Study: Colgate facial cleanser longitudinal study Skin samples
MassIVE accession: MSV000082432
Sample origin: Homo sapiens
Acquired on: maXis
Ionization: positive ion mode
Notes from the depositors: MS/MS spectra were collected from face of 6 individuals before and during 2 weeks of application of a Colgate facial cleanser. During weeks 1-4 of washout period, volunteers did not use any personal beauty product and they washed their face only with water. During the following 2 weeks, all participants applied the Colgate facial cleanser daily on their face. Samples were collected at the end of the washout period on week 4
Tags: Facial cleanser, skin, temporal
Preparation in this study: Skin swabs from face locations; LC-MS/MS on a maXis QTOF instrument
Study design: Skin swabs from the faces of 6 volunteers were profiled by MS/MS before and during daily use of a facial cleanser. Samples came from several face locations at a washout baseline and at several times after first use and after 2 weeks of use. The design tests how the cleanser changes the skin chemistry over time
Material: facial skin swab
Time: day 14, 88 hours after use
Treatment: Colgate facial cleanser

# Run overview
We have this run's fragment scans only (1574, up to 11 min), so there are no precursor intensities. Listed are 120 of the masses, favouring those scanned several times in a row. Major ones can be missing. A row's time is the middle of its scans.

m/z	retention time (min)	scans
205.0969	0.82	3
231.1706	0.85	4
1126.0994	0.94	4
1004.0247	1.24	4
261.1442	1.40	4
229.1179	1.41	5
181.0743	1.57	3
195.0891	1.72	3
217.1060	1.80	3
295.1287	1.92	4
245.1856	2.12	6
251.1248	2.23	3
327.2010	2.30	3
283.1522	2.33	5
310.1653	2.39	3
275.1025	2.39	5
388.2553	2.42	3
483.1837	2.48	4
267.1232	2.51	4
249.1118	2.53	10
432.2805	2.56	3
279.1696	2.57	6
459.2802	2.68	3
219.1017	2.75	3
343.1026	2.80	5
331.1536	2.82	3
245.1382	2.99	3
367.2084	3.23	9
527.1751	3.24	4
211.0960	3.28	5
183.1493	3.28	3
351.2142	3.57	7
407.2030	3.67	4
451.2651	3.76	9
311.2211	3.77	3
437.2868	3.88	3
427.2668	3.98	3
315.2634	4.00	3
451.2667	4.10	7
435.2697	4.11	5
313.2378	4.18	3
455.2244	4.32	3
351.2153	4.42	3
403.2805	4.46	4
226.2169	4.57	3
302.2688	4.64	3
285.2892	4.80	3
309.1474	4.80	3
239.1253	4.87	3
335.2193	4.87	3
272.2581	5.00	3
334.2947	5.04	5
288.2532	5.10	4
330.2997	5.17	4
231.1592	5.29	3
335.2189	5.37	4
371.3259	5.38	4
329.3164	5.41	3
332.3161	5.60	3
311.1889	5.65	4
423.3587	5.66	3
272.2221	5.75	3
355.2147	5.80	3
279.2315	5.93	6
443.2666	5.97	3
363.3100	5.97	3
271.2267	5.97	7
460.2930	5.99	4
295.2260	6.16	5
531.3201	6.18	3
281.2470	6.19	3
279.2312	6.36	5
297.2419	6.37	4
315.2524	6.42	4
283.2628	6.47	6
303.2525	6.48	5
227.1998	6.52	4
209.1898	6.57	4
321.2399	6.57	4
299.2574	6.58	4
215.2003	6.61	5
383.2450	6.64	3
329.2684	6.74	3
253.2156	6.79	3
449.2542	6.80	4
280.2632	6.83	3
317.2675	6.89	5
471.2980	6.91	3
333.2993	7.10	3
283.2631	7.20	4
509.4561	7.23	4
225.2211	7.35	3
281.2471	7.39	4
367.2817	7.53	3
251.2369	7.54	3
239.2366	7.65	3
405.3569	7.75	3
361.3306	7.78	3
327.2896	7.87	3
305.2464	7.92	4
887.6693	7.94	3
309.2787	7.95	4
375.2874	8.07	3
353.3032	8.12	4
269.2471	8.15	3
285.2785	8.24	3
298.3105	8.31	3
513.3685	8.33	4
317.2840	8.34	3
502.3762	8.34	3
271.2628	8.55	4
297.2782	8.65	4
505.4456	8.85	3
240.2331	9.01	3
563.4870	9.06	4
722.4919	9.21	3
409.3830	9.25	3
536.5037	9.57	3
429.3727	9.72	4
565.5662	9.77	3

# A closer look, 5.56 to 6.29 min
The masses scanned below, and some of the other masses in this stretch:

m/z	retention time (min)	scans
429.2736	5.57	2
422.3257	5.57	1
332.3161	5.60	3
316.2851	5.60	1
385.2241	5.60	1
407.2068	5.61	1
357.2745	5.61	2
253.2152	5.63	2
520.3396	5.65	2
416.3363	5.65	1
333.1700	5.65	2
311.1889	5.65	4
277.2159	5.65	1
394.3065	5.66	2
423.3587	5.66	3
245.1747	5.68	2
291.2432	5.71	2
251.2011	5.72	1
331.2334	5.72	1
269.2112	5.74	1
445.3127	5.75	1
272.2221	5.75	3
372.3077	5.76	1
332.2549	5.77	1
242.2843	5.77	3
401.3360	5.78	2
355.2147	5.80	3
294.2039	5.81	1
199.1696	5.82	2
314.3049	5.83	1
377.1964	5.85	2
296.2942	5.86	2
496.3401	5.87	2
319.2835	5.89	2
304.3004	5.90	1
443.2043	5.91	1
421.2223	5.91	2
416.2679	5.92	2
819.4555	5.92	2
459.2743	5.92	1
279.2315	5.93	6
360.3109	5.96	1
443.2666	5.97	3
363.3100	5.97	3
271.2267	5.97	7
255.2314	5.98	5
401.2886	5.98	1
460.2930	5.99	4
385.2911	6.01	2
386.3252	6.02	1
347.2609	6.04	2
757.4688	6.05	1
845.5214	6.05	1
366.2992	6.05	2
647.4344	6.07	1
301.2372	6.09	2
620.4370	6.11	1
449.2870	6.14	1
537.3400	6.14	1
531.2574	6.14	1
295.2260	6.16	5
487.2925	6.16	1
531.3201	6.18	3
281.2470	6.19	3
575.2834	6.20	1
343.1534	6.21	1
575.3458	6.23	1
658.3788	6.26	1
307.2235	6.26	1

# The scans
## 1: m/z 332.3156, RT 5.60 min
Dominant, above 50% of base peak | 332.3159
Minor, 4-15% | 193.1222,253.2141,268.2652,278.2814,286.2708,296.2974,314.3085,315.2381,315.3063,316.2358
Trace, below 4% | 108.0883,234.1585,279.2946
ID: Tentative composition C19H42NO3+.

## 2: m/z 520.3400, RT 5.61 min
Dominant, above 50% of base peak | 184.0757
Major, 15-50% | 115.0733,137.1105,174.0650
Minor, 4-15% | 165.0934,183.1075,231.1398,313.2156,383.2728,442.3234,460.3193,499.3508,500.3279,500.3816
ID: Tentative composition C26H51NO7P+.

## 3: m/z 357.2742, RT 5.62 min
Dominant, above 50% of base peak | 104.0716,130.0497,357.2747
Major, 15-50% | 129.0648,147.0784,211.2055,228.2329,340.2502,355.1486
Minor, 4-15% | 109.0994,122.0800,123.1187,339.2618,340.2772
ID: [M+H]+ of C19H36N2O4; a weak lead is Gln-C14:0, CCCCCCCCCCCCCC(=O)NC(CCC(N)=O)C(=O)O or something close to it.
Peak formulas, by exact mass: 357.2747: C19H37N2O4+ precursor; 340.2502: C19H34NO4+ loss of NH3; 339.2618: C19H35N2O3+ loss of H2O; 228.2329: C14H30NO+; 211.2055: C14H27O+; 130.0497: C5H8NO3+; 129.0648: C5H9N2O2+; 122.0800: C4H12NO3+; 104.0716: C4H10NO2+

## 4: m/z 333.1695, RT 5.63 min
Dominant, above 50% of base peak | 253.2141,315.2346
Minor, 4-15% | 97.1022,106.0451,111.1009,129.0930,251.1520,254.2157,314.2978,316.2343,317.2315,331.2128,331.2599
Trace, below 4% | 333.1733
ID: [M+Na]+ of C14H30O5S; a weak lead is C12-ae1s (tentative), CCCCCCCCCCCCOCCOS(=O)(=O)O or something close to it.
Peak formulas, by exact mass: 333.1733: C14H30NaO5S+ precursor; 253.2141: C14H30NaO2+ loss of SO3; 97.1022: C7H13+

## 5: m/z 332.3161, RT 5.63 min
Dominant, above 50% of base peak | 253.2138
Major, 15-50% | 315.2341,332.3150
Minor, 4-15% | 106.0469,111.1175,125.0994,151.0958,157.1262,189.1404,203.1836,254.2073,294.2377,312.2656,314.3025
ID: Tentative composition C19H42NO3+. This scan alone may not settle the call. Much of the strong signal is not assigned to this ion.

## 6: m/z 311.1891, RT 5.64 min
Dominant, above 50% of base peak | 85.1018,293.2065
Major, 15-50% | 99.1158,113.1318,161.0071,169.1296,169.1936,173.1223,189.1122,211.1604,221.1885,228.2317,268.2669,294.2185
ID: Elutes with scan 4, and together they fit one molecule, C14H30O5S, as [M+Na]+ there and [M+H]+ here. So this ion is probably C14H31O5S+.

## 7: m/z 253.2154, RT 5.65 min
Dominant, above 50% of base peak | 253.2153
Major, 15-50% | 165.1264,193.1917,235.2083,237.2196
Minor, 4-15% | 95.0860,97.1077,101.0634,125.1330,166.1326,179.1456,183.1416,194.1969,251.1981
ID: Tentative composition C16H29O2+.

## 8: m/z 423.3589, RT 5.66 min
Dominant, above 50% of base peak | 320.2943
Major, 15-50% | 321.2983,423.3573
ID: [M+H]+ of C25H46N2O3; a weak lead is CCCCCC=CCC=CCCCCCCCC(=O)NCCC[N+](C)(C)CC(=O)[O-] or something close to it.
Peak formulas, by exact mass: 423.3573: C25H47N2O3+ precursor; 320.2943: C21H38NO+

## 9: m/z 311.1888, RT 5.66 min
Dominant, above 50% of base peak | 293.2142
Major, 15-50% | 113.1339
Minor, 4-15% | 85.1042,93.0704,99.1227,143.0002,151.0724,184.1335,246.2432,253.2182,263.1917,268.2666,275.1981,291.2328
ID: Elutes with scan 4, and the two masses fit one molecule, C14H30O5S, as [M+Na]+ there and [M+H]+ here. So this ion is probably C14H31O5S+.

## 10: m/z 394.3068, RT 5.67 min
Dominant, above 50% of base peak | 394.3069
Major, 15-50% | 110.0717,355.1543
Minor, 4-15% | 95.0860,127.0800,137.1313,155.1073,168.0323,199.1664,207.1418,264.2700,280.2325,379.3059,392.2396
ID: The ion is C22H40N3O3+. This scan alone may not settle the call.

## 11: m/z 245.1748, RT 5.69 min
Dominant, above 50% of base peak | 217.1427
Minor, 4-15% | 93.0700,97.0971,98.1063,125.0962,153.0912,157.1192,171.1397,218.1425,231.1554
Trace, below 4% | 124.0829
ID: Ion C13H25O4+, likely [M+H]+ of C13H24O4; structure open. This scan alone may not settle the call.
Candidates for C13H24O4 [M+H]+, with the chance of each: Diethyl azelate, CCOC(=O)CCCCCCCC(=O)OCC, p=0.11; diethyl 2-hexylpropanedioate, CCCCCCC(C(=O)OCC)C(=O)OCC, p=0.05; none of these, p=0.84
Peak formulas, by exact mass: 217.1427: C11H21O4+ loss of C2H4; 125.0962: C8H13O+; 93.0700: C7H9+

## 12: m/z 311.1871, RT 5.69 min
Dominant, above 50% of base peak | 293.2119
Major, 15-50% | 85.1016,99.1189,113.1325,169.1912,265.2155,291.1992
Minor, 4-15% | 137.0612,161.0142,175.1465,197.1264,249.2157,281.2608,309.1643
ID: Appears at about the same time as scan 4, and the two masses fit one molecule, C14H30O5S, as [M+Na]+ there and [M+H]+ here. Without that clue: Fragments with one fitting formula: 113.1325 C8H17+, 85.1016 C6H13+.

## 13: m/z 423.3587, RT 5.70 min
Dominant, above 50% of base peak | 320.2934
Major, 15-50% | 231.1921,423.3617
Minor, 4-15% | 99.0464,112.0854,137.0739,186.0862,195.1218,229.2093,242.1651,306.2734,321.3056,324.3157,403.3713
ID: Tentative composition C25H47N2O3+. This scan alone may not settle the call.

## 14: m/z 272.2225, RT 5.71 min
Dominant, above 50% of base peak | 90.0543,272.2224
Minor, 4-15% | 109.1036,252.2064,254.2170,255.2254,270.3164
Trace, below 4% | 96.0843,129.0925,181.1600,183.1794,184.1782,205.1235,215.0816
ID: Ion C15H30NO3+, likely [M+H]+ of C15H29NO3; structure open. This scan alone may not settle the call.
Peak formulas, by exact mass: 272.2224: C15H30NO3+ precursor; 90.0543: C3H8NO2+

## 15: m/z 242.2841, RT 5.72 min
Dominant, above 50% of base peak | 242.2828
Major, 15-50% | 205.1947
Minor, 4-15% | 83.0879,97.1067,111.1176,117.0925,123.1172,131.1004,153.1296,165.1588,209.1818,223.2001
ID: Tentative composition C16H36N+.

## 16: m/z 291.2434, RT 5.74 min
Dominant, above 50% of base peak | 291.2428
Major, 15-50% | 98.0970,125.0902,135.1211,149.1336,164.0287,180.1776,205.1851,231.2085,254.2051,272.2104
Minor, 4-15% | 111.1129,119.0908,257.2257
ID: The ion is C18H31N2O+. This scan alone may not settle the call.

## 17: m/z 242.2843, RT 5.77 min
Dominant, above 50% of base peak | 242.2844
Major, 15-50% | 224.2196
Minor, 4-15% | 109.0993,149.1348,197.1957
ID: Tentative composition C16H36N+.

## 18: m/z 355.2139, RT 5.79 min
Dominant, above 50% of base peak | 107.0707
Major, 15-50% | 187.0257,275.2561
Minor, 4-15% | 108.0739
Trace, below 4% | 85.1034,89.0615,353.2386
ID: Likely 2-(2-dodecoxyethoxy)ethyl hydrogen sulfate, CCCCCCCCCCCCOCCOCCOS(=O)(=O)O or a close isomer (C16H34O6S, [M+H]+). Likely class: Organic sulfuric acids and derivatives.
Peak formulas, by exact mass: 275.2561: C16H35O3+ loss of SO3; 187.0257: C4H11O6S+; 107.0707: C4H11O3+

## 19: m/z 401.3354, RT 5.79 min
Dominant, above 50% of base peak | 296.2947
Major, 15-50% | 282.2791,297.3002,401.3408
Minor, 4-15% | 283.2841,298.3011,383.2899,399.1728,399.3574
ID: Tentative composition C22H45N2O4+. This scan alone may not settle the call.
Candidates for C22H44N2O4 [M+H]+, with the chance of each: CCCCCCCCCCCCCCCC(=O)NCCN(CCO)CC(=O)O, p=0.31; none of these, p=0.69
Peak formulas, by exact mass: 401.3408: C22H45N2O4+ precursor; 296.2947: C19H38NO+; 282.2791: C18H36NO+

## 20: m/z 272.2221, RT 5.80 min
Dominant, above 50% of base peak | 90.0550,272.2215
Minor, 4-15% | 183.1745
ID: [M+H]+ of C15H29NO3; a weak lead is N-Dodecanoyl-N-methylglycine, CCCCCCCCCCCC(=O)N(C)CC(=O)O or something close to it.
Peak formulas, by exact mass: 272.2215: C15H30NO3+ precursor; 183.1745: C12H23O+ loss of C3H7NO2; 90.0550: C3H8NO2+

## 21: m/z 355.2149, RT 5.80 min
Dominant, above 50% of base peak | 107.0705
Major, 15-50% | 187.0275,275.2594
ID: Likely 2-(2-dodecoxyethoxy)ethyl hydrogen sulfate, CCCCCCCCCCCCOCCOCCOS(=O)(=O)O or a close isomer (C16H34O6S, [M+H]+). Likely class: Organic sulfuric acids and derivatives.
Peak formulas, by exact mass: 275.2594: C16H35O3+ loss of SO3; 187.0275: C4H11O6S+; 107.0705: C4H11O3+

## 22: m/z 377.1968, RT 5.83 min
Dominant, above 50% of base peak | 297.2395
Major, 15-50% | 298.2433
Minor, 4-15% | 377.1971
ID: Elutes with scan 18, and the two masses fit one molecule, C16H34O6S, as [M+H]+ there and [M+Na]+ here. So this ion is probably C16H34NaO6S+.
Candidates for C16H34O6S [M+Na]+, with the chance of each: 2-(2-dodecoxyethoxy)ethyl hydrogen sulfate, CCCCCCCCCCCCOCCOCCOS(=O)(=O)O, p=0.46; none of these, p=0.54
Peak formulas, by exact mass: 377.1971: C16H34NaO6S+ precursor; 297.2395: C16H34NaO3+ loss of SO3

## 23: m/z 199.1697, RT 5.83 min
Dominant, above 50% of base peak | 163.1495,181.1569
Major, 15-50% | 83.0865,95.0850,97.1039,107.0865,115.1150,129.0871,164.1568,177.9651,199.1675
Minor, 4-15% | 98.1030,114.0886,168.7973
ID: The ion is C12H23O2+. This scan alone may not settle the call.

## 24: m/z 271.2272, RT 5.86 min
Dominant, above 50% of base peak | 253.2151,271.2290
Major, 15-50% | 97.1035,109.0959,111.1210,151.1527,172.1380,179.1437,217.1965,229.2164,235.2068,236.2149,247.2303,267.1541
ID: Mass differences fit 2 H2O to 235.2068, C2H2O to 229.2164, 3 H2O to 217.1965.

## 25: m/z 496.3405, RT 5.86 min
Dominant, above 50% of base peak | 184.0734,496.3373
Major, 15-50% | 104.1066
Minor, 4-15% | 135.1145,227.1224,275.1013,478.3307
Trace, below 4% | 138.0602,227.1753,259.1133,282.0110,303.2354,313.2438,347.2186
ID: Fragments are those of a lysophosphatidylcholine. Mass fits LPC 16:0, C24H50NO7P, as [M+H]+.
Peak formulas, by exact mass: 496.3373: C24H51NO7P+ precursor; 478.3307: C24H49NO6P+ loss of H2O; 184.0734: C5H15NO4P+; 104.1066: C5H14NO+

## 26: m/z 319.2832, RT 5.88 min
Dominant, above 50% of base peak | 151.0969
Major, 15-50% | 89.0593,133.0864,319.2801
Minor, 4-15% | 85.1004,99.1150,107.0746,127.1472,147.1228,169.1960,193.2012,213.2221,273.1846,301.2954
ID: Ion C18H39O4+, likely [M+H]+ of C18H38O4; structure open. Likely class: Organooxygen compounds.
Peak formulas, by exact mass: 319.2801: C18H39O4+ precursor; 213.2221: C14H29O+; 169.1960: C12H25+; 151.0969: C6H15O4+; 127.1472: C9H19+; 85.1004: C6H13+

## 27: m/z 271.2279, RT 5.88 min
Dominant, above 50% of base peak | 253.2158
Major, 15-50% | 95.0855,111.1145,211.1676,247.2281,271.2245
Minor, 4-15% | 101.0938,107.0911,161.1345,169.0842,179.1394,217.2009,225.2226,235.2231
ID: Ion C16H31O3+, likely [M+H]+ of C16H30O3; structure open. This scan alone may not settle the call.
Candidates for C16H30O3 [M+H]+, with the chance of each: 8-Oxohexadecanoic acid, CCCCCCCCC(=O)CCCCCCC(=O)O, p=0.15; 10-keto palmitic acid, CCCCCCC(=O)CCCCCCCCC(=O)O, p=0.13; none of these, p=0.72
Peak formulas, by exact mass: 271.2245: C16H31O3+ precursor; 253.2158: C16H29O2+ loss of H2O; 225.2226: C15H29O+ loss of CH2O2; 211.1676: C13H23O2+ loss of C3H8O; 95.0855: C7H11+

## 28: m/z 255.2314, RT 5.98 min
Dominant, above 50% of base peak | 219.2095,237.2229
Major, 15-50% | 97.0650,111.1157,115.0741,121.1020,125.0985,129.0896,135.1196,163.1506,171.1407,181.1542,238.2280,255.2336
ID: The ion is C16H31O2+.
Peak formulas, by exact mass: 255.2336: C16H31O2+ precursor; 219.2095: C16H27+ loss of 2 H2O; 129.0896: C7H13O2+; 121.1020: C9H13+; 115.0741: C6H11O2+; 111.1157: C8H15+; 97.0650: C6H9O+

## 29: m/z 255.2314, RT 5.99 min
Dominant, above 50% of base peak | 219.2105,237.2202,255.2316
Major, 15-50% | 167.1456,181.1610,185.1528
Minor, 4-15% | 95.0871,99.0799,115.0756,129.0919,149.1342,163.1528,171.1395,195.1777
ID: The ion is C16H31O2+.
Peak formulas, by exact mass: 255.2316: C16H31O2+ precursor; 237.2202: C16H29O+ loss of H2O; 219.2105: C16H27+ loss of 2 H2O; 185.1528: C11H21O2+ loss of C5H10; 129.0919: C7H13O2+; 115.0756: C6H11O2+; 99.0799: C6H11O+

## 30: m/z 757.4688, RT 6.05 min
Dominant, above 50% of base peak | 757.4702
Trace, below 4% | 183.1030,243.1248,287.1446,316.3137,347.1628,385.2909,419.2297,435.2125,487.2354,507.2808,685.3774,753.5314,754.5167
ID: Ion C38H70NaO13+, likely [M+Na]+ of C38H70O13; structure open. This ion alone may not settle the call.
Peak formulas, by exact mass: 757.4702: C38H70NaO13+ precursor; 685.3774: C33H58NaO13+ loss of C5H12; 487.2354: C20H39O13+; 419.2297: C20H35O9+

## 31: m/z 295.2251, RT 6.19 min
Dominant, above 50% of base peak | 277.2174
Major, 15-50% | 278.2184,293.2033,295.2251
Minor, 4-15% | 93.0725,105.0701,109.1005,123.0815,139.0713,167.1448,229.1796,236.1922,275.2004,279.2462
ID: The ion is C18H31O3+.
Peak formulas, by exact mass: 295.2251: C18H31O3+ precursor; 277.2174: C18H29O2+ loss of H2O; 229.1796: C13H25O3+ loss of C5H6; 123.0815: C8H11O+; 109.1005: C8H13+; 105.0701: C8H9+

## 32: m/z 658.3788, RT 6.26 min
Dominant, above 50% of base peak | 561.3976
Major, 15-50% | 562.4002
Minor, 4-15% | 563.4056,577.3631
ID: Tentative composition C28H61NNaO12S+. This ion alone may not settle the call.
Peak formulas, by exact mass: 561.3976: C28H58NaO9+ loss of H3NO3S

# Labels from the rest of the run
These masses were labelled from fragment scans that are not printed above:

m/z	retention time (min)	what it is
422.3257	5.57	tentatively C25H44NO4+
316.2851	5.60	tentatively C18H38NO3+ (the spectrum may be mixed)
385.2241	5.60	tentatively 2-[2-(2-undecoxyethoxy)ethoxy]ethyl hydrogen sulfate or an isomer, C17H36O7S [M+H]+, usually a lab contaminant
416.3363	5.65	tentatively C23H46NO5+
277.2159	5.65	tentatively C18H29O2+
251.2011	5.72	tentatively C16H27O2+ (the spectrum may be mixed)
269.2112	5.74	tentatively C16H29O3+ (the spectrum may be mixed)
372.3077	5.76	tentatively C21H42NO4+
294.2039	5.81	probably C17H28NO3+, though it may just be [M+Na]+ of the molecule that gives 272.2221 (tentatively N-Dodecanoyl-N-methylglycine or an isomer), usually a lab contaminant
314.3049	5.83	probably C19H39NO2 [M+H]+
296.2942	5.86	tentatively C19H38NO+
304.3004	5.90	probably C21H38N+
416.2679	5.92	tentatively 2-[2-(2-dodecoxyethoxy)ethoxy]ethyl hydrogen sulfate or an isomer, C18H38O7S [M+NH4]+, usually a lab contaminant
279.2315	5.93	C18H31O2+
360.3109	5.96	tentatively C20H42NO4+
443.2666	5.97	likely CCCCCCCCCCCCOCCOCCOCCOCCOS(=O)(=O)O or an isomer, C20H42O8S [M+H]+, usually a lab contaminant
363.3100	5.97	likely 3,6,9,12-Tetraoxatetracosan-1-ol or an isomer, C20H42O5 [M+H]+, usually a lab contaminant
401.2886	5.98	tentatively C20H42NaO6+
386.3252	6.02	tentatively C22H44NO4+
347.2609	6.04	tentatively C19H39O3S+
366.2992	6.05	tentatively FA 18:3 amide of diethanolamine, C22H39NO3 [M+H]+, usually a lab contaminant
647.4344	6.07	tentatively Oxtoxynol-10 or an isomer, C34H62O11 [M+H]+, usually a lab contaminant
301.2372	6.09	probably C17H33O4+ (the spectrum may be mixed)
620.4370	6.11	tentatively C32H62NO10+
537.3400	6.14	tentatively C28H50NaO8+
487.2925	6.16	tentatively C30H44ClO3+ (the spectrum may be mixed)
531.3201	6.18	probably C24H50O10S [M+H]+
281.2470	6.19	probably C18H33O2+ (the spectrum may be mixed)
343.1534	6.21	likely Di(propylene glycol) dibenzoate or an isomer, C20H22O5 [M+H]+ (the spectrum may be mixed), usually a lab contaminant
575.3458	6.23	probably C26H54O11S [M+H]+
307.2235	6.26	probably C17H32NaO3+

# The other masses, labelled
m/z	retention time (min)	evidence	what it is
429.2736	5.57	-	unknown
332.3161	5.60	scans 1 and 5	tentatively C19H42NO3+
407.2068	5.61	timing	probably [M+Na]+ of the molecule that gives 385.2241 (C17H36O7S), usually a lab contaminant
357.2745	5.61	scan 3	tentatively Gln-C14:0 or an isomer, C19H36N2O4 [M+H]+
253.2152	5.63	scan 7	tentatively C16H29O2+
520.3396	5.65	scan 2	tentatively C26H51NO7P+
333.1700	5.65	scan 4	tentatively C12-ae1s (tentative) or an isomer, C14H30O5S [M+Na]+, usually a lab contaminant
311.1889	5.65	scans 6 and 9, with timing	probably [M+H]+ of the molecule that gives 333.1700 (tentatively C12-ae1s (tentative) or an isomer), usually a lab contaminant
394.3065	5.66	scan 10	probably C22H40N3O3+
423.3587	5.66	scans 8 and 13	tentatively CCCCCC=CCC=CCCCCCCCC(=O)NCCC[N+](C)(C)CC(=O)[O-] or an isomer, C25H46N2O3 [M+H]+
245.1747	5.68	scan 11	probably C13H24O4 [M+H]+
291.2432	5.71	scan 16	probably C18H31N2O+
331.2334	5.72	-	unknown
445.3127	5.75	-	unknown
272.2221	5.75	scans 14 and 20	tentatively N-Dodecanoyl-N-methylglycine or an isomer, C15H29NO3 [M+H]+, usually a lab contaminant
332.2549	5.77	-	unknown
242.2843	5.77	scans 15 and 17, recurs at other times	tentatively C16H36N+ (perhaps background, or a peak's tail)
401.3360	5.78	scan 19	tentatively C22H45N2O4+
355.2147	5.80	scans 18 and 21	likely 2-(2-dodecoxyethoxy)ethyl hydrogen sulfate or an isomer, C16H34O6S [M+H]+, usually a lab contaminant
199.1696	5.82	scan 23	probably C12H23O2+
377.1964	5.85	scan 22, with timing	probably [M+Na]+ of the molecule that gives 355.2147 (likely 2-(2-dodecoxyethoxy)ethyl hydrogen sulfate or an isomer), usually a lab contaminant
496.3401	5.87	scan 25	LPC 16:0, C24H50NO7P [M+H]+
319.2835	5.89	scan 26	probably C18H38O4 [M+H]+
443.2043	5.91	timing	probably [M+2Na-H]+ of the molecule that gives 416.2679 (C18H38O7S), usually a lab contaminant
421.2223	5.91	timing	probably [M+Na]+ of the molecule that gives 416.2679 (C18H38O7S), usually a lab contaminant
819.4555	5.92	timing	probably [2M+Na]+ of the molecule that gives 416.2679 (C18H38O7S), usually a lab contaminant
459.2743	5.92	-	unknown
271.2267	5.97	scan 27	probably C16H30O3 [M+H]+
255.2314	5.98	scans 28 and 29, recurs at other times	C16H31O2+ (perhaps background, or a peak's tail)
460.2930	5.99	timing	probably [M+NH4]+ of the molecule that gives 443.2666 (likely CCCCCCCCCCCCOCCOCCOCCOCCOS(=O)(=O)O or an isomer), usually a lab contaminant
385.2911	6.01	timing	probably [M+Na]+ of the molecule that gives 363.3100 (likely 3,6,9,12-Tetraoxatetracosan-1-ol or an isomer), usually a lab contaminant
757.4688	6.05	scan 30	probably C38H70O13 [M+Na]+
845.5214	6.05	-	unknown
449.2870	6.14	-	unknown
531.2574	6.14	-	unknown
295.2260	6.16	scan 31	C18H31O3+
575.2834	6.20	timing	probably [M+2Na-H]+ of the molecule that gives 531.3201 (C24H50O10S)
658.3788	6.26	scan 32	tentatively C28H61NNaO12S+

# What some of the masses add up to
- At 5.60 min, 2 masses probably come from one molecule, tentatively 2-[2-(2-undecoxyethoxy)ethoxy]ethyl hydrogen sulfate or an isomer (C17H36O7S), usually a lab contaminant: 385.2241 [M+H]+ and 407.2068 [M+Na]+.
- At 5.65 min, 2 masses probably come from one molecule, tentatively C12-ae1s (tentative) or an isomer (C14H30O5S), usually a lab contaminant: 333.1700 [M+Na]+ and 311.1889 [M+H]+.
- At 5.80 min, 2 masses probably come from one molecule, likely 2-(2-dodecoxyethoxy)ethyl hydrogen sulfate or an isomer (C16H34O6S), usually a lab contaminant: 355.2147 [M+H]+ and 377.1964 [M+Na]+.
- At 5.92 min, 4 masses probably come from one molecule, tentatively 2-[2-(2-dodecoxyethoxy)ethoxy]ethyl hydrogen sulfate or an isomer (C18H38O7S), usually a lab contaminant: 416.2679 [M+NH4]+, 421.2223 [M+Na]+, 443.2043 [M+2Na-H]+ and 819.4555 [2M+Na]+.
- At 5.97 min, 2 masses probably come from one molecule, likely CCCCCCCCCCCCOCCOCCOCCOCCOS(=O)(=O)O or an isomer (C20H42O8S), usually a lab contaminant: 443.2666 [M+H]+ and 460.2930 [M+NH4]+.
- At 5.97 min, 2 masses probably come from one molecule, likely 3,6,9,12-Tetraoxatetracosan-1-ol or an isomer (C20H42O5), usually a lab contaminant: 363.3100 [M+H]+ and 385.2911 [M+Na]+.
- At 6.18 min, 2 masses probably come from one molecule, C24H50O10S: 531.3201 [M+H]+ and 575.2834 [M+2Na-H]+.